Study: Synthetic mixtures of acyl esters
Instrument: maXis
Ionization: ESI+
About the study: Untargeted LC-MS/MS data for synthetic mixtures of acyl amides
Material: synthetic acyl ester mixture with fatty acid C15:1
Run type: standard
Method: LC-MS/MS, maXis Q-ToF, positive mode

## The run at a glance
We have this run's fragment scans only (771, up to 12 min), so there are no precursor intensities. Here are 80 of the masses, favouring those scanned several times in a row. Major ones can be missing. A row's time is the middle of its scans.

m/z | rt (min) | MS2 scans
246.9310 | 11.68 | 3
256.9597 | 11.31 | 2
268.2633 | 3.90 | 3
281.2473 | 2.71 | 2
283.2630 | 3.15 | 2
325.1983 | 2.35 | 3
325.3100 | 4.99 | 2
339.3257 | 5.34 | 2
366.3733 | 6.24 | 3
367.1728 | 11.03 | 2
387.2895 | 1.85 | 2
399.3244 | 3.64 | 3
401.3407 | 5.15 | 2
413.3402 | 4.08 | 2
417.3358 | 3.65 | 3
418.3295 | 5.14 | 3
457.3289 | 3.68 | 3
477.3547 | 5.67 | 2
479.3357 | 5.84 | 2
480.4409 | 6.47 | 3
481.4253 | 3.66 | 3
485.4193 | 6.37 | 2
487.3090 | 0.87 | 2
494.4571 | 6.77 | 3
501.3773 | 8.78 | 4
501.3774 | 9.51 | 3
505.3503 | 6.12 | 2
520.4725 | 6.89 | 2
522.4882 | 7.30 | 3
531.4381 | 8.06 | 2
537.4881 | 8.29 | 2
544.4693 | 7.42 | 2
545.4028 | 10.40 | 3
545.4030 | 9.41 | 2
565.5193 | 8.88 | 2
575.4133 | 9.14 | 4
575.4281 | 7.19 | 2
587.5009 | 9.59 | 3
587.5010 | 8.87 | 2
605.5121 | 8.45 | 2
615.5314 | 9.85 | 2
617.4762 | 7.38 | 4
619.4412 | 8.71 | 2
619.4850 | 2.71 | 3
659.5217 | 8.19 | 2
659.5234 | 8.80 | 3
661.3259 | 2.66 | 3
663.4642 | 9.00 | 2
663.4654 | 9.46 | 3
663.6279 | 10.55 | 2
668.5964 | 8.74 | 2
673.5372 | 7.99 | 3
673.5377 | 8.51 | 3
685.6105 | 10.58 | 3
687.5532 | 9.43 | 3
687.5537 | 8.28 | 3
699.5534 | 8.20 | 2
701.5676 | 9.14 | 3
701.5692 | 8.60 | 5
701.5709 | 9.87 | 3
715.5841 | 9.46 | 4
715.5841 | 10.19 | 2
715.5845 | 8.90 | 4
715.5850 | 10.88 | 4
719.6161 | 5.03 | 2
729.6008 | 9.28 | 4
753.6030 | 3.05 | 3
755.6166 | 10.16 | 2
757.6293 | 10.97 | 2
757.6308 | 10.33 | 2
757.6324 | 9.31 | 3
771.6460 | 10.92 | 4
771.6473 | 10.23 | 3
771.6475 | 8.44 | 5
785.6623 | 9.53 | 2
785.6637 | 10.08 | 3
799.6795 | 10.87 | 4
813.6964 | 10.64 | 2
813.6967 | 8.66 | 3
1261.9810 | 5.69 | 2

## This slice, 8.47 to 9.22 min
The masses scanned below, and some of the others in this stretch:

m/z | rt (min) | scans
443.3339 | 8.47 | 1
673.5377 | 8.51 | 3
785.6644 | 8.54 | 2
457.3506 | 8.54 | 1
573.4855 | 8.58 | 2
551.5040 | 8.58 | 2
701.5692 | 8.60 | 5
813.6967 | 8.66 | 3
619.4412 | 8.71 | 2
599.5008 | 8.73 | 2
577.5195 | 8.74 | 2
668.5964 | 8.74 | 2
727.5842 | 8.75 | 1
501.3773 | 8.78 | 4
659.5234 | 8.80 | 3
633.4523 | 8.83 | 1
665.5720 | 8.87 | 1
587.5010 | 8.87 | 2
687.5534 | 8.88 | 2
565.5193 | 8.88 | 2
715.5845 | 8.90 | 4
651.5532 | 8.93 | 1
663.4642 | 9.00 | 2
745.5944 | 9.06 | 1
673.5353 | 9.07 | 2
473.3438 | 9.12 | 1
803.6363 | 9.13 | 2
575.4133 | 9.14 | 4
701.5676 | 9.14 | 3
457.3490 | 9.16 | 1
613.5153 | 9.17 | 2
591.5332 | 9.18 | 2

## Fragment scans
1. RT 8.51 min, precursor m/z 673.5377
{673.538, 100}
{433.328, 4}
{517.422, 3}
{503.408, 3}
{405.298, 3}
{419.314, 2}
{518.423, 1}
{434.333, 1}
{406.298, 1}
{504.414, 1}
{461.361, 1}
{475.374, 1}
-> Best ion formula, uncertain: C42H73O6+. This scan alone may not settle the call.
Assigned peaks:
  405.298 = C25H41O4+
  419.314 = C26H43O4+
  461.361 = C29H49O4+
  503.408 = C32H55O4+
  517.422 = C33H57O4+
  673.538 = C42H73O6+ (precursor)

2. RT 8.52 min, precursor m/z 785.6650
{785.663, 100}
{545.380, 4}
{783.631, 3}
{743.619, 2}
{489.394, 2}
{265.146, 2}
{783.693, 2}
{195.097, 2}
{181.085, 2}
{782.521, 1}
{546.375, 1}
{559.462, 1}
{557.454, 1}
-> C50H89O6+; most likely C50H88O6 as [M+H]+. No structure assigned.

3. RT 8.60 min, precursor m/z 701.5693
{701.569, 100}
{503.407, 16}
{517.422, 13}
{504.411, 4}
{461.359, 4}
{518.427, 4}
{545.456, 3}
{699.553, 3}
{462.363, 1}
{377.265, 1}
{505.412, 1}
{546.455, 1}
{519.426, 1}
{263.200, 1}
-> Best ion formula, uncertain: C44H77O6+. This scan alone may not settle the call.
Assigned peaks:
  503.407 = C32H55O4+
  517.422 = C33H57O4+
  701.569 = C44H77O6+ (precursor)

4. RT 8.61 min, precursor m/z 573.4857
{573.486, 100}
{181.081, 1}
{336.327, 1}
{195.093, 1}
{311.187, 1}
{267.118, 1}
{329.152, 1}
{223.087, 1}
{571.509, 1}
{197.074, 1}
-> Best ion formula, uncertain: C35H66NaO4+. This scan alone may not settle the call.

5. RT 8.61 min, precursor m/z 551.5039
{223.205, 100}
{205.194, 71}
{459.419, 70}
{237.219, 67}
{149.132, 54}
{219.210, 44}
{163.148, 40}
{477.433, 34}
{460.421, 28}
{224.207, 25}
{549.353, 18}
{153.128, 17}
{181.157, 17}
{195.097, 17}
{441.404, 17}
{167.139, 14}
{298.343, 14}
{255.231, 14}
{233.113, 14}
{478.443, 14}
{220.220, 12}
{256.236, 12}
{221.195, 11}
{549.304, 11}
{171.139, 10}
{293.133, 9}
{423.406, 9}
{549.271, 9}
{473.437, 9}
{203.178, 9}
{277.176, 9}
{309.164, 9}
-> Ion formula C35H67O4+; adduct and structure open.

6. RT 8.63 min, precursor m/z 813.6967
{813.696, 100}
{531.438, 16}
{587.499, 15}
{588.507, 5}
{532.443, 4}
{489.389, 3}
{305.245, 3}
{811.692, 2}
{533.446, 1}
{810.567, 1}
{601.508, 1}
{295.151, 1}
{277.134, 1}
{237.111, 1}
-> Best ion formula, uncertain: C52H93O6+.
Assigned peaks:
  237.111 = C13H17O4+
  531.438 = C34H59O4+
  587.499 = C38H67O4+

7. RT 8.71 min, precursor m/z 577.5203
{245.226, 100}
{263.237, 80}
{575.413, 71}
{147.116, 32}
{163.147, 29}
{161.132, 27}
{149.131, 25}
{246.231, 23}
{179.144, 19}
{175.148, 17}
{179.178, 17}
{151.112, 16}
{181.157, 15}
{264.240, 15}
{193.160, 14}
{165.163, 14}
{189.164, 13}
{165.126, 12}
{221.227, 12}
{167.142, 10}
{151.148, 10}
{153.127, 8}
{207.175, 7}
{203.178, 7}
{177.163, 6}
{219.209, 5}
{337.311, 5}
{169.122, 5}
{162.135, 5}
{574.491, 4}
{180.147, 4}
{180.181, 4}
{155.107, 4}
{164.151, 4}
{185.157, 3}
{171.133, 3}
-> Ion formula C37H69O4+; adduct and structure open. Likely class: Fatty Acyls.
Assigned peaks:
  147.116 = C11H15+
  149.131 = C11H17+
  151.148 = C11H19+
  153.127 = C10H17O+
  161.132 = C12H17+
  163.147 = C12H19+
  165.163 = C12H21+
  167.142 = C11H19O+
  169.122 = C10H17O2+
  175.148 = C13H19+
  177.163 = C13H21+
  179.178 = C13H23+
  181.157 = C12H21O+
  189.164 = C14H21+
  203.178 = C15H23+
  219.209 = C16H27+
  245.226 = C18H29+

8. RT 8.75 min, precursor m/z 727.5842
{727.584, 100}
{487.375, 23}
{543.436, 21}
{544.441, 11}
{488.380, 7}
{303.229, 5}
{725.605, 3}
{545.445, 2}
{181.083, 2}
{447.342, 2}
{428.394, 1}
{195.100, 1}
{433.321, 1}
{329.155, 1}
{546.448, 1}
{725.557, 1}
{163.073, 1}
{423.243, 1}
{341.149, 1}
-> Best ion formula, uncertain: C44H80NaO6+.
Assigned peaks:
  163.073 = C8H12NaO2+
  181.083 = C8H14NaO3+
  195.100 = C11H15O3+
  303.229 = C18H32NaO2+
  447.342 = C26H48NaO4+
  543.436 = C33H60NaO4+
  727.584 = C44H80NaO6+ (precursor)

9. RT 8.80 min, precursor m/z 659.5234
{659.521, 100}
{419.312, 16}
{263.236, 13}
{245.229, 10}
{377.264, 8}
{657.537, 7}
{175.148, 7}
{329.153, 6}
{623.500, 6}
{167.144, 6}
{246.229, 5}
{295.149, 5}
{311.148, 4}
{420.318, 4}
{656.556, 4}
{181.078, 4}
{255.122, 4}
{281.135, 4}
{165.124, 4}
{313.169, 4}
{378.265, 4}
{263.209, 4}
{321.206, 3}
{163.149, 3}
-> Best ion formula, uncertain: C41H71O6+. This scan alone may not settle the call.

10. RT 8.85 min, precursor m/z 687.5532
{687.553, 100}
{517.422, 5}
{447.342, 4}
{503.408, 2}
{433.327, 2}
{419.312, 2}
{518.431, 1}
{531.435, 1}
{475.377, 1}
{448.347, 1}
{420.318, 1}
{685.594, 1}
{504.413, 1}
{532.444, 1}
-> Best ion formula, uncertain: C41H76NaO6+.
Assigned peaks:
  419.312 = C24H44NaO4+
  433.327 = C25H46NaO4+
  447.342 = C26H48NaO4+
  475.377 = C30H51O4+
  503.408 = C32H55O4+
  518.431 = C33H58O4+•
  531.435 = C32H60NaO4+
  687.553 = C41H76NaO6+ (precursor)

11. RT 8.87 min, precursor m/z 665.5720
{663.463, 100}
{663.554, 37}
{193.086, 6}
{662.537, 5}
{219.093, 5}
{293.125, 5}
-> Best ion formula, uncertain: C41H77O6+. This scan alone may not settle the call. Some main peaks are unassigned, so the spectrum may be mixed.

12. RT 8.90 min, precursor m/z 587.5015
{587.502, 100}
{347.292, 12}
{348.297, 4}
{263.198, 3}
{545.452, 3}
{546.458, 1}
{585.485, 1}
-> [M+Na]+ of C36H68O4; a weak lead is 9-[(Z)-pentadec-9-enoyl]oxyhenicosanoic acid, CCCCCC=CCCCCCCCC(=O)OC(CCCCCCCCCCCC)CCCCCCCC(=O)O or something close to it.
Chance of each structure for C36H68O4 [M+Na]+:
  18% 9-[(Z)-pentadec-9-enoyl]oxyhenicosanoic acid, CCCCCC=CCCCCCCCC(=O)OC(CCCCCCCCCCCC)CCCCCCCC(=O)O
  3% CCCCC=CCCCCCCCCC(=O)OC(CCCCCCCCCCCCCCCCCCC)C(=O)O (in silico)
  79% other
Assigned peaks:
  263.198 = C15H28NaO2+
  347.292 = C23H39O2+
  545.452 = C33H62NaO4+ loss of C3H6
  587.502 = C36H68NaO4+ (precursor)

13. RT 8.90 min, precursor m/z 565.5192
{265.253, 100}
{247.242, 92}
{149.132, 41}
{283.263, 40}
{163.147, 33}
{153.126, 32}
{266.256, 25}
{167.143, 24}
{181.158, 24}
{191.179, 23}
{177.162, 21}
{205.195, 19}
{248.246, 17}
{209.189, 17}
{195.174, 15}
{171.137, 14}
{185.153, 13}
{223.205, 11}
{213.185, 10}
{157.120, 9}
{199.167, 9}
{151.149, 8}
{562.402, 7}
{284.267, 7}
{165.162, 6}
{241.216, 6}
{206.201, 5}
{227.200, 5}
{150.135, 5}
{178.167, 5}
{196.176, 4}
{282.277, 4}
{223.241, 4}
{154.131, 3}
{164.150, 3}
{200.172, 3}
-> Comes out with scan 12, and together they fit one molecule, C36H68O4, as [M+Na]+ there and [M+H]+ here. That would make the ion C36H69O4+.
Assigned peaks:
  149.132 = C11H17+
  153.126 = C10H17O+
  163.147 = C12H19+
  171.137 = C10H19O2+
  177.162 = C13H21+
  181.158 = C12H21O+
  185.153 = C11H21O2+
  191.179 = C14H23+
  195.174 = C13H23O+
  205.195 = C15H25+
  209.189 = C14H25O+
  213.185 = C13H25O2+
  223.205 = C15H27O+
  227.200 = C14H27O2+
  241.216 = C15H29O2+
  247.242 = C18H31+

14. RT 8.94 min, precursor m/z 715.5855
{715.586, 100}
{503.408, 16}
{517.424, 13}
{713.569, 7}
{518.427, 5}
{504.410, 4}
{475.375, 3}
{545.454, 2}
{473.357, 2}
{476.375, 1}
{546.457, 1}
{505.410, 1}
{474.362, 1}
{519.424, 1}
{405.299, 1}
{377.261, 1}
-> Best ion formula, uncertain: C45H79O6+.
Assigned peaks:
  503.408 = C32H55O4+
  517.424 = C33H57O4+
  545.454 = C35H61O4+
  715.586 = C45H79O6+ (precursor)

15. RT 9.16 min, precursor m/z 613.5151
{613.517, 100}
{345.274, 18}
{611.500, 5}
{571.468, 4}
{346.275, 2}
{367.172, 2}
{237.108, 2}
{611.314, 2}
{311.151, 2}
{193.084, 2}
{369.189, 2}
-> [M+Na]+ of C38H70O4; a weak lead is 7-[(9Z,12Z)-octadeca-9,12-dienoyl]oxyicosanoic acid, CCCCCC=CCC=CCCCCCCCC(=O)OC(CCCCCCCCCCCCC)CCCCCC(=O)O or something close to it. This ion alone may not settle the call.
Assigned peaks:
  345.274 = C21H38NaO2+
  571.468 = C35H64NaO4+ loss of C3H6
  613.517 = C38H70NaO4+ (precursor)

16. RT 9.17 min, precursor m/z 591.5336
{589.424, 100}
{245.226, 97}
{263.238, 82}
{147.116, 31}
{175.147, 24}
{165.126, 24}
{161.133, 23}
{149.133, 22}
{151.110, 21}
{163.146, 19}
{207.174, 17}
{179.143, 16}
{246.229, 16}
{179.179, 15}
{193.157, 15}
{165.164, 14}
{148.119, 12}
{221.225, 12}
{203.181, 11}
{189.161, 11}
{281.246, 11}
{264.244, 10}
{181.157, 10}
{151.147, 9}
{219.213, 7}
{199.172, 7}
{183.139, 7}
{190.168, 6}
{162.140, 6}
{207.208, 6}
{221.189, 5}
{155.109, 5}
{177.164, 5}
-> Elutes with scan 15, and together they fit one molecule, C38H70O4, as [M+Na]+ there and [M+H]+ here. The ion is then C38H71O4+.
Assigned peaks:
  147.116 = C11H15+
  151.110 = C10H15O+
  151.147 = C11H19+
  161.133 = C12H17+
  165.126 = C11H17O+
  175.147 = C13H19+
  177.164 = C13H21+
  179.143 = C12H19O+
  179.179 = C13H23+
  181.157 = C12H21O+
  193.157 = C13H21O+
  207.174 = C14H23O+
  221.189 = C15H25O+
  221.225 = C16H29+
  245.226 = C18H29+
  281.246 = C18H33O2+

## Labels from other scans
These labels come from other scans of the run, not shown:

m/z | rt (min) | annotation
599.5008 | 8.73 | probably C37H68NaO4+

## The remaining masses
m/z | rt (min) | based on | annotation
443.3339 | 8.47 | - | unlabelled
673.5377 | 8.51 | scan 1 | tentatively C42H73O6+
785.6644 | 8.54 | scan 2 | probably C50H88O6 [M+H]+
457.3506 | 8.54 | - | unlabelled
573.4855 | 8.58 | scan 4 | tentatively C35H66NaO4+
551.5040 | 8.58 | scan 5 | probably C35H67O4+
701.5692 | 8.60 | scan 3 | tentatively C44H77O6+
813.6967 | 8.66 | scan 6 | tentatively C52H93O6+
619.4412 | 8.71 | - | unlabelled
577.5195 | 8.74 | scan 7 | C37H69O4+
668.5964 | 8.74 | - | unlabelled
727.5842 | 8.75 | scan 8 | tentatively C44H80NaO6+
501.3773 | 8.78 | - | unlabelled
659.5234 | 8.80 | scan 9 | tentatively C41H71O6+
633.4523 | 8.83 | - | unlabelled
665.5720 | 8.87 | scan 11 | tentatively C41H77O6+ (the spectrum may be mixed)
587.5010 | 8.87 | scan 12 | tentatively 9-[(Z)-pentadec-9-enoyl]oxyhenicosanoic acid or an isomer, C36H68O4 [M+Na]+
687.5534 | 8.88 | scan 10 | tentatively C41H76NaO6+
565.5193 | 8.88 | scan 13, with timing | probably [M+H]+ of the molecule that gives 587.5010 (tentatively 9-[(Z)-pentadec-9-enoyl]oxyhenicosanoic acid or an isomer)
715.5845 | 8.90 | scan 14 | tentatively C45H79O6+
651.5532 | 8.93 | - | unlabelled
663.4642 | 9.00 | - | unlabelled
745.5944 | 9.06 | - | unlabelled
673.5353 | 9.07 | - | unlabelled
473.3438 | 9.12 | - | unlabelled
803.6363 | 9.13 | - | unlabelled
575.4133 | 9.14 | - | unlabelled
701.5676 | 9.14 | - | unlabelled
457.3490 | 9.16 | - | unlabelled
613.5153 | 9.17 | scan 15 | tentatively 7-[(9Z,12Z)-octadeca-9,12-dienoyl]oxyicosanoic acid or an isomer, C38H70O4 [M+Na]+
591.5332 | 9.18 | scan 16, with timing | probably [M+H]+ of the molecule that gives 613.5153 (C38H70O4)

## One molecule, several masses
- At 8.87 min, 2 masses probably come from one molecule, tentatively 9-[(Z)-pentadec-9-enoyl]oxyhenicosanoic acid or an isomer (C36H68O4): 587.5010 [M+Na]+ and 565.5193 [M+H]+.
- At 9.17 min, 2 masses probably come from one molecule, tentatively 7-[(9Z,12Z)-octadeca-9,12-dienoyl]oxyicosanoic acid or an isomer (C38H70O4): 613.5153 [M+Na]+ and 591.5332 [M+H]+.